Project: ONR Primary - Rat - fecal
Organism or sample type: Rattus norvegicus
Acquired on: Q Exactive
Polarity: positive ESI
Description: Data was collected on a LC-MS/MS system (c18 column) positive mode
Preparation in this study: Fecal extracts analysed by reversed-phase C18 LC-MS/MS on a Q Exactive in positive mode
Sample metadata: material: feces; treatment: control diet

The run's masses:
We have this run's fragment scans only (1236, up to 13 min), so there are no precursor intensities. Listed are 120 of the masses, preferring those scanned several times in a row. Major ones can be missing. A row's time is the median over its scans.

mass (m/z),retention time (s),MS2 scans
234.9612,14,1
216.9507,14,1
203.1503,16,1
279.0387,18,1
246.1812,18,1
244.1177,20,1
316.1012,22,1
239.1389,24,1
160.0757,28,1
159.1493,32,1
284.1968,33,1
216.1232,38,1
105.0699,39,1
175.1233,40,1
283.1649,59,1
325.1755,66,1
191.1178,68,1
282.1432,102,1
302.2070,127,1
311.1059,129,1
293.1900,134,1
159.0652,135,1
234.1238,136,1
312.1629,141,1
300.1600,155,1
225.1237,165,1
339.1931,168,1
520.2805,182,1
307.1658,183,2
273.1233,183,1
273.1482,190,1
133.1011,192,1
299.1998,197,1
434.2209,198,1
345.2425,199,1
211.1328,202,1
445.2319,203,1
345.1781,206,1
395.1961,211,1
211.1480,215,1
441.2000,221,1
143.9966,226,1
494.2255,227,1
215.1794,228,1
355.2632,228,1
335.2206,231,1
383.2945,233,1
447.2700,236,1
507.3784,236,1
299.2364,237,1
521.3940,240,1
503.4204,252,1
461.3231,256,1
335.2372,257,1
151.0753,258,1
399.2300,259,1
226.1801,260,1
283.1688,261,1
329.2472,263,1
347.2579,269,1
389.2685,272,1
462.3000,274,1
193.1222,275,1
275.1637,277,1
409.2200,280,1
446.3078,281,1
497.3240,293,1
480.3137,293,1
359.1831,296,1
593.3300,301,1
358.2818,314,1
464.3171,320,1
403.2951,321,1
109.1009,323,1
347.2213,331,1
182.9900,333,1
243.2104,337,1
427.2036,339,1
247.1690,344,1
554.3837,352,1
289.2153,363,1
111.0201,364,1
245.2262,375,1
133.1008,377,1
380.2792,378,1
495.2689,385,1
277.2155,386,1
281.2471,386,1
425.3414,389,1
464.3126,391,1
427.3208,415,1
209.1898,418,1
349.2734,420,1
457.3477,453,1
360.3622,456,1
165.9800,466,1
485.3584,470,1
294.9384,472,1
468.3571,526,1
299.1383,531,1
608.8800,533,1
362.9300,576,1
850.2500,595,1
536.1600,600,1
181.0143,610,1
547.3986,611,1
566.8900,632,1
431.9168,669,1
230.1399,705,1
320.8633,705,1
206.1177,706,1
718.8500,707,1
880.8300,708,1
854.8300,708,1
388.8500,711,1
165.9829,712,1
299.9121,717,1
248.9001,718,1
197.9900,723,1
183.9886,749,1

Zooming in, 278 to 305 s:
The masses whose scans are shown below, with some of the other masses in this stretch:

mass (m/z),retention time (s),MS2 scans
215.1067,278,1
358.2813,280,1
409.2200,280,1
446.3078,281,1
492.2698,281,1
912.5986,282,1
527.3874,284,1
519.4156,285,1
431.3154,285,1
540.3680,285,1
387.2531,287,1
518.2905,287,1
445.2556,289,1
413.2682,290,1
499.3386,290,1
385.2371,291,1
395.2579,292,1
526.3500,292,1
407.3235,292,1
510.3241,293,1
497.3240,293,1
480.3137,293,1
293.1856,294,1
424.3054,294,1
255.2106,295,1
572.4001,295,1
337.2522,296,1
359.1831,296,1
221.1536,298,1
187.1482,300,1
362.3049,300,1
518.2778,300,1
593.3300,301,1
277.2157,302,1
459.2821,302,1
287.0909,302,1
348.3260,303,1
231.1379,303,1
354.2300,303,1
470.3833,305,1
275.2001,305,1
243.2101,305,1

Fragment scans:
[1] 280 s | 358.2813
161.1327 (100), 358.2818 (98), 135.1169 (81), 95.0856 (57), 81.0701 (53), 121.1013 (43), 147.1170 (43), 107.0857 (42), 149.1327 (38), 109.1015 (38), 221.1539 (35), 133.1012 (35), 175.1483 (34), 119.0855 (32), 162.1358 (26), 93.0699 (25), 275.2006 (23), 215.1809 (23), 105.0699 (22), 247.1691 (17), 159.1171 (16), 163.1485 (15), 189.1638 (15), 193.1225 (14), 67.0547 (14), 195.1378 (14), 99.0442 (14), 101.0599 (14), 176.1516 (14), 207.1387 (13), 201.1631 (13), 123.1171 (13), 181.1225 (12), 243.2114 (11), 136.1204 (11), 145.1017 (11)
By mass alone: 163.1485 C12H19+, 161.1327 C12H17+, 149.1327 C11H17+, 147.1170 C11H15+, 145.1017 C11H13+, 135.1169 C10H15+, 133.1012 C10H13+, 123.1171 C9H15+, 121.1013 C9H13+, 119.0855 C9H11+, 109.1015 C8H13+, 107.0857 C8H11+, 105.0699 C8H9+, 101.0599 C5H9O2+, 99.0442 C5H7O2+, 95.0856 C7H11+, 93.0699 C7H9+, 81.0701 C6H9+, 67.0547 C5H7+. No formula scored well. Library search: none.

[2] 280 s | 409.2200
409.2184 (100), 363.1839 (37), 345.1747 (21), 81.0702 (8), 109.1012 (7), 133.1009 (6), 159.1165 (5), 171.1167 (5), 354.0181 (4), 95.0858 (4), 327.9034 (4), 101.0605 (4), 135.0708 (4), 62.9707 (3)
Best ion formula, uncertain: C20H34NaO7+. A better scan would help confirm this.

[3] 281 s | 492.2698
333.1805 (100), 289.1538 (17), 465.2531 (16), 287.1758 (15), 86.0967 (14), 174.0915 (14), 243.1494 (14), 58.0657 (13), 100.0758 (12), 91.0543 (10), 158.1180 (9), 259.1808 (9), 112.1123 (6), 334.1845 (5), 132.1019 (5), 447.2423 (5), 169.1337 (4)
Best ion formula, uncertain: C25H38N3O7+. Estimated probability 0.52.
Peak assignments: 58.0657 C3H8N+ | 86.0967 C5H12N+ | 91.0543 C7H7+ | 100.0758 C5H10NO+ | 112.1123 C7H14N+ | 132.1019 C6H14NO2+ | 158.1180 C8H16NO2+ | 169.1337 C9H17N2O+ | 174.0915 C11H12NO+ | 243.1494 C15H19N2O+ | 259.1808 C16H23N2O+ | 287.1758 C17H23N2O2+ | 289.1538 C16H21N2O3+ | 333.1805 C18H25N2O4+

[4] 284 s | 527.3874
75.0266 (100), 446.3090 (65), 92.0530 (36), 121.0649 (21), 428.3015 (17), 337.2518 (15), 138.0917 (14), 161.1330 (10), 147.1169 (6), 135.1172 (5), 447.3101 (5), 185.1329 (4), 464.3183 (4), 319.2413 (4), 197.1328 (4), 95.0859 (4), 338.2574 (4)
Best ion formula, uncertain: C29H55N2O4S+. Estimated probability 0.75. Likely class: Steroids and steroid derivatives. A better scan would help confirm this.
Peak assignments: 75.0266 C3H7S+ | 92.0530 C3H10NS+ | 95.0859 C7H11+ | 121.0649 C8H9O+ | 135.1172 C10H15+ | 138.0917 C8H12NO+ | 147.1169 C11H15+ | 161.1330 C12H17+ | 185.1329 C14H17+ | 197.1328 C15H17+ | 319.2413 C16H35N2O2S+ | 337.2518 C16H37N2O3S+ | 446.3090 C27H44NO2S+ | 464.3183 C27H46NO3S+

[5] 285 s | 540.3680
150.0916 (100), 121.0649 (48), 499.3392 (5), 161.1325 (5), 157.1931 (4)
Ranked ion formulas (unconfirmed): C33H50NO5+ 0.70. The first would be C33H49NO5 as [M+H]+. Assuming C33H50NO5+: fragment formulas: 161.1325 C12H17+, 150.0916 C9H12NO+, 121.0649 C8H9O+. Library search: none.

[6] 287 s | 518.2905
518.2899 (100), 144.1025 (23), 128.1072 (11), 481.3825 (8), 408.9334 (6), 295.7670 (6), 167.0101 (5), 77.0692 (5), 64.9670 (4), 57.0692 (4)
Best ion formula, uncertain: C27H45NNaO5S+. This ion alone may not settle the call. Estimated probability 0.80.
Peak assignments: 57.0692 C4H9+ | 128.1072 C7H14NO+ | 144.1025 C7H14NO2+ | 518.2899 C27H45NNaO5S+ (precursor)

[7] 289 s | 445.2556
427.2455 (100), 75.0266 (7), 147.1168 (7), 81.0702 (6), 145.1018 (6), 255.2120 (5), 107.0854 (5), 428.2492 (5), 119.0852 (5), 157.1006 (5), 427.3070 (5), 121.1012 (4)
Likely formula C24H38O6 ([M+Na]+, ion C24H38NaO6+). Estimated probability 0.89.
Peak assignments: 81.0702 C6H9+ | 107.0854 C8H11+ | 119.0852 C9H11+ | 121.1012 C9H13+ | 145.1018 C11H13+ | 147.1168 C11H15+ | 157.1006 C12H13+ | 255.2120 C19H27+ | 427.2455 C24H36NaO5+ (H2O lost)

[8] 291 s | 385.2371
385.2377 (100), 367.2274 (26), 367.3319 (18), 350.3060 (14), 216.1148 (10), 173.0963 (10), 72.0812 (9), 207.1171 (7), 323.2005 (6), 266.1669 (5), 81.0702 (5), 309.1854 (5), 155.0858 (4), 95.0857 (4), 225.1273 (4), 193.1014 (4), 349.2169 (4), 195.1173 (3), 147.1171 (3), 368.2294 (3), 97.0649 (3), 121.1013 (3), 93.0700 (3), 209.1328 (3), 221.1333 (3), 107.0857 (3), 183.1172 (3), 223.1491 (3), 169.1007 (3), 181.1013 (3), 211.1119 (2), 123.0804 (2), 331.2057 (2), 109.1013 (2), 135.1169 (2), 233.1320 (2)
The ion is C24H33O4+. A better scan would help confirm this. Estimated probability 0.97.
Peak assignments: 81.0702 C6H9+ | 93.0700 C7H9+ | 95.0857 C7H11+ | 97.0649 C6H9O+ | 107.0857 C8H11+ | 109.1013 C8H13+ | 121.1013 C9H13+ | 123.0804 C8H11O+ | 135.1169 C10H15+ | 147.1171 C11H15+ | 155.0858 C12H11+ | 169.1007 C13H13+ | 173.0963 C12H13O+ | 181.1013 C14H13+ | 183.1172 C14H15+ | 193.1014 C15H13+ | 195.1173 C15H15+ | 207.1171 C16H15+ | 209.1328 C16H17+ | 211.1119 C15H15O+ | 216.1148 C14H16O2+• | 221.1333 C17H17+ | 223.1491 C17H19+ | 225.1273 C16H17O+ | 266.1669 C19H22O+• | 309.1854 C21H25O2+ (C3H8O2 lost) | 323.2005 C22H27O2+ (C2H6O2 lost) | 331.2057 C24H27O+ (3 H2O lost) | 349.2169 C24H29O2+ (2 H2O lost) | 367.2274 C24H31O3+ (H2O lost) | 385.2377 C24H33O4+ (precursor)

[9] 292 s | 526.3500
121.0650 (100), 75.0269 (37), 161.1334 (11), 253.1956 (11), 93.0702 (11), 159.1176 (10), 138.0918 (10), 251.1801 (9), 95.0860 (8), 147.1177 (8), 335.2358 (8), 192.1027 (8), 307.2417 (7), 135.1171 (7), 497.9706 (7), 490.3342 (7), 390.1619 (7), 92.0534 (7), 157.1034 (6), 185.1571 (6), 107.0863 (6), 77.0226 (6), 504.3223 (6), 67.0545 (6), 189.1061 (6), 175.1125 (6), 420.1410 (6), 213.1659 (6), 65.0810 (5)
By mass alone: 159.1176 C12H15+, 147.1177 C11H15+, 138.0918 C8H12NO+, 135.1171 C10H15+, 121.0650 C8H9O+, 107.0863 C8H11+, 95.0860 C7H11+, 93.0702 C7H9+, 67.0545 C5H7+. No formula scored well. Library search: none.

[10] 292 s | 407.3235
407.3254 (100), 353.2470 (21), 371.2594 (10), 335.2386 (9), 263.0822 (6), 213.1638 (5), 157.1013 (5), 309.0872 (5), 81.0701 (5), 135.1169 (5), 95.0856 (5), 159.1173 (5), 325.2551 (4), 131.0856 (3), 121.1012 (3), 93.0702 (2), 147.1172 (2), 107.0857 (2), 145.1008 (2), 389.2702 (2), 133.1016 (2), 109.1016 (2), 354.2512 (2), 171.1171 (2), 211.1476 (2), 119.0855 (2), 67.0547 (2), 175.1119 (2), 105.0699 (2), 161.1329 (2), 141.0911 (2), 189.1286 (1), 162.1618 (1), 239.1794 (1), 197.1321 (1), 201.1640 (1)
The ion is C22H44N2NaO3+. This ion alone may not settle the call.

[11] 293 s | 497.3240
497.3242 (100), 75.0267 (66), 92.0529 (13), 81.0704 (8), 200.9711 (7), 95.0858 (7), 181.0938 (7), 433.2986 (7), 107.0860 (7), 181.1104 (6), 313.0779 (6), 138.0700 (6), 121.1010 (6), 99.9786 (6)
Best ion formula, uncertain: C29H46NaO5+. This ion alone may not settle the call.

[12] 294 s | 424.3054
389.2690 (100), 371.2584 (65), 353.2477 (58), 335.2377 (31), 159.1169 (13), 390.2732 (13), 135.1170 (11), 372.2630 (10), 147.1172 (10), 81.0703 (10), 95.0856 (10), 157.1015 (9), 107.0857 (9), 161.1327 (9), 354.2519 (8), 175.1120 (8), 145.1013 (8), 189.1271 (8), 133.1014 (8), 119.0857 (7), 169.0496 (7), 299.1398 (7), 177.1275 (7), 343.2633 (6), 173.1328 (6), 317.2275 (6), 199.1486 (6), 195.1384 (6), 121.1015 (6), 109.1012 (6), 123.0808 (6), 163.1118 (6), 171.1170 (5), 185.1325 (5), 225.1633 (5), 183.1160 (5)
Likely CC(CCC(=O)O)C1CCC2C3C(=O)C(O)C4CC(O)CCC4(C)C3CCC12C or a close isomer (C24H38O5, [M+NH4]+). Estimated probability 0.75.
Peak assignments: 81.0703 C6H9+ | 95.0856 C7H11+ | 107.0857 C8H11+ | 109.1012 C8H13+ | 119.0857 C9H11+ | 121.1015 C9H13+ | 123.0808 C8H11O+ | 133.1014 C10H13+ | 135.1170 C10H15+ | 145.1013 C11H13+ | 147.1172 C11H15+ | 157.1015 C12H13+ | 159.1169 C12H15+ | 161.1327 C12H17+ | 163.1118 C11H15O+ | 169.0496 C8H9O4+ | 171.1170 C13H15+ | 173.1328 C13H17+ | 175.1120 C12H15O+ | 177.1275 C12H17O+ | 183.1160 C14H15+ | 185.1325 C14H17+ | 189.1271 C13H17O+ | 195.1384 C12H19O2+ | 199.1486 C15H19+ | 225.1633 C17H21+ | 335.2377 C24H31O+ | 343.2633 C23H35O2+ | 353.2477 C24H33O2+ | 371.2584 C24H35O3+ (2 H2O + NH3 lost) | 389.2690 C24H37O4+ (H2O + NH3 lost)
Chance of each structure for C24H38O5 [M+NH4]+: CC(CCC(=O)O)C1CCC2C3C(=O)C(O)C4CC(O)CCC4(C)C3CCC12C: 11% | other: 89%

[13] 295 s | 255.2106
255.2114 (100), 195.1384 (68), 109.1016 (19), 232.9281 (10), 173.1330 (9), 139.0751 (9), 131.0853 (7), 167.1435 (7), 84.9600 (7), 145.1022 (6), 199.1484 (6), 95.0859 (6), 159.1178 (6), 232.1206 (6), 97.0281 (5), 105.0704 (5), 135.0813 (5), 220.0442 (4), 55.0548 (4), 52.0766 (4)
Best ion formula, uncertain: C19H27+. A better scan would help confirm this.

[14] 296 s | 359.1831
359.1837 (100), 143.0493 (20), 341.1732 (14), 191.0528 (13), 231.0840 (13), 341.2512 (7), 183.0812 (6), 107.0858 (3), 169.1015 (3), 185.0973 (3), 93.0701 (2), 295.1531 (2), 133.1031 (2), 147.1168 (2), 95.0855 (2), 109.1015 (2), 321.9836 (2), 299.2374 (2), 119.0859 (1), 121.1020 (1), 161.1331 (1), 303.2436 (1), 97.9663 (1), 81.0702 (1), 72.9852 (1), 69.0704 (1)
Best ion formula, uncertain: C21H27O5+. A better scan would help confirm this.

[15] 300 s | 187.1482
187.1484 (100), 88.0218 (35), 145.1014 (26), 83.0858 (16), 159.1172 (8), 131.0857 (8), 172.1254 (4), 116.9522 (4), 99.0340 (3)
Best ion formula, uncertain: C14H19+. Estimated probability 0.78.
Peak assignments: 83.0858 C6H11+ | 131.0857 C10H11+ (C4H8 lost) | 145.1014 C11H13+ (C3H6 lost) | 159.1172 C12H15+ (C2H4 lost) | 172.1254 C13H16+• | 187.1484 C14H19+ (precursor)

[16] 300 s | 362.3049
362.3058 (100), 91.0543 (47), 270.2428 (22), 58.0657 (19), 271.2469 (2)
Likely C[N+](C)(CCCCCCCCCCCCCC(=O)O)Cc1ccccc1 or a close isomer (C23H40NO2, [M]+). Estimated probability 0.77. Likely class: Benzene and substituted derivatives.
Peak assignments: 58.0657 C3H8N+ | 91.0543 C7H7+ | 270.2428 C16H32NO2+ (C7H8 lost) | 362.3058 C23H40NO2+ (precursor)

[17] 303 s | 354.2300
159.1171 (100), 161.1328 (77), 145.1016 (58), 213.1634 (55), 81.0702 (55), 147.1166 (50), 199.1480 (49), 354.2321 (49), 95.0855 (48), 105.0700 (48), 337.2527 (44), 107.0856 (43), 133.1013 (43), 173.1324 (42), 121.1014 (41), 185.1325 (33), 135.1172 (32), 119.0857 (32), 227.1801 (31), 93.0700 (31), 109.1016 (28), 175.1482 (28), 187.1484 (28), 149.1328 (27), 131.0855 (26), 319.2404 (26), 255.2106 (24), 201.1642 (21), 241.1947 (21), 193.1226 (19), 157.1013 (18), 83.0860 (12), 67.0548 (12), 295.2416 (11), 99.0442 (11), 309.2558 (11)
By mass alone: 173.1324 C13H17+, 161.1328 C12H17+, 159.1171 C12H15+, 149.1328 C11H17+, 147.1166 C11H15+, 145.1016 C11H13+, 135.1172 C10H15+, 133.1013 C10H13+, 131.0855 C10H11+, 121.1014 C9H13+, 119.0857 C9H11+, 109.1016 C8H13+, 107.0856 C8H11+, 105.0700 C8H9+, 99.0442 C5H7O2+, 95.0855 C7H11+, 93.0700 C7H9+, 83.0860 C6H11+, 81.0702 C6H9+, 67.0548 C5H7+. No formula scored well. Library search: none.

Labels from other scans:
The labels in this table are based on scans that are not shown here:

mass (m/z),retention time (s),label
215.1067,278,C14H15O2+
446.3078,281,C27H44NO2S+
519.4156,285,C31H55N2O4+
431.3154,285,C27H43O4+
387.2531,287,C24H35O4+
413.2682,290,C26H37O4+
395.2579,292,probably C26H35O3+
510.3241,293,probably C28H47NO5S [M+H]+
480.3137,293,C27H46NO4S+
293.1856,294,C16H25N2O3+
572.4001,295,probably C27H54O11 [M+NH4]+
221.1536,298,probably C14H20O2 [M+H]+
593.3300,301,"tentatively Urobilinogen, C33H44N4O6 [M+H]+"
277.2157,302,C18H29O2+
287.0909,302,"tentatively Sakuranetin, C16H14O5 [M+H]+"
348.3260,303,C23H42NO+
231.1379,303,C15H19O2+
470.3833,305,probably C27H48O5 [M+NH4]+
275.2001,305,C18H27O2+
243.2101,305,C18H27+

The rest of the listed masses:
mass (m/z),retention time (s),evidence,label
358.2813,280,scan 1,unassigned
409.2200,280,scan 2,tentatively C20H34NaO7+
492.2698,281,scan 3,tentatively C25H38N3O7+
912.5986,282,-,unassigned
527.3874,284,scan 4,tentatively C29H55N2O4S+
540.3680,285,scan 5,unassigned
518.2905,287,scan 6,tentatively C27H45NNaO5S+
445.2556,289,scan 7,probably C24H38O6 [M+Na]+
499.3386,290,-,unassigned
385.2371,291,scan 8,probably C24H33O4+
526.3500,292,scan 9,unassigned
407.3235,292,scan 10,probably C22H44N2NaO3+
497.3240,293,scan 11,tentatively C29H46NaO5+
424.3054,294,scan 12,"likely CC(CCC(=O)O)C1CCC2C3C(=O)C(O)C4CC(O)CCC4(C)C3CCC12C or an isomer, C24H38O5 [M+NH4]+"
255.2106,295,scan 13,tentatively C19H27+
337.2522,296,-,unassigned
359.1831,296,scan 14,tentatively C21H27O5+
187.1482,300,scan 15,tentatively C14H19+
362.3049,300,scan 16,"likely C[N+](C)(CCCCCCCCCCCCCC(=O)O)Cc1ccccc1 or an isomer, C23H40NO2 [M]+"
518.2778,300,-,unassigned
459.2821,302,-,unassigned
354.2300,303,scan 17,unassigned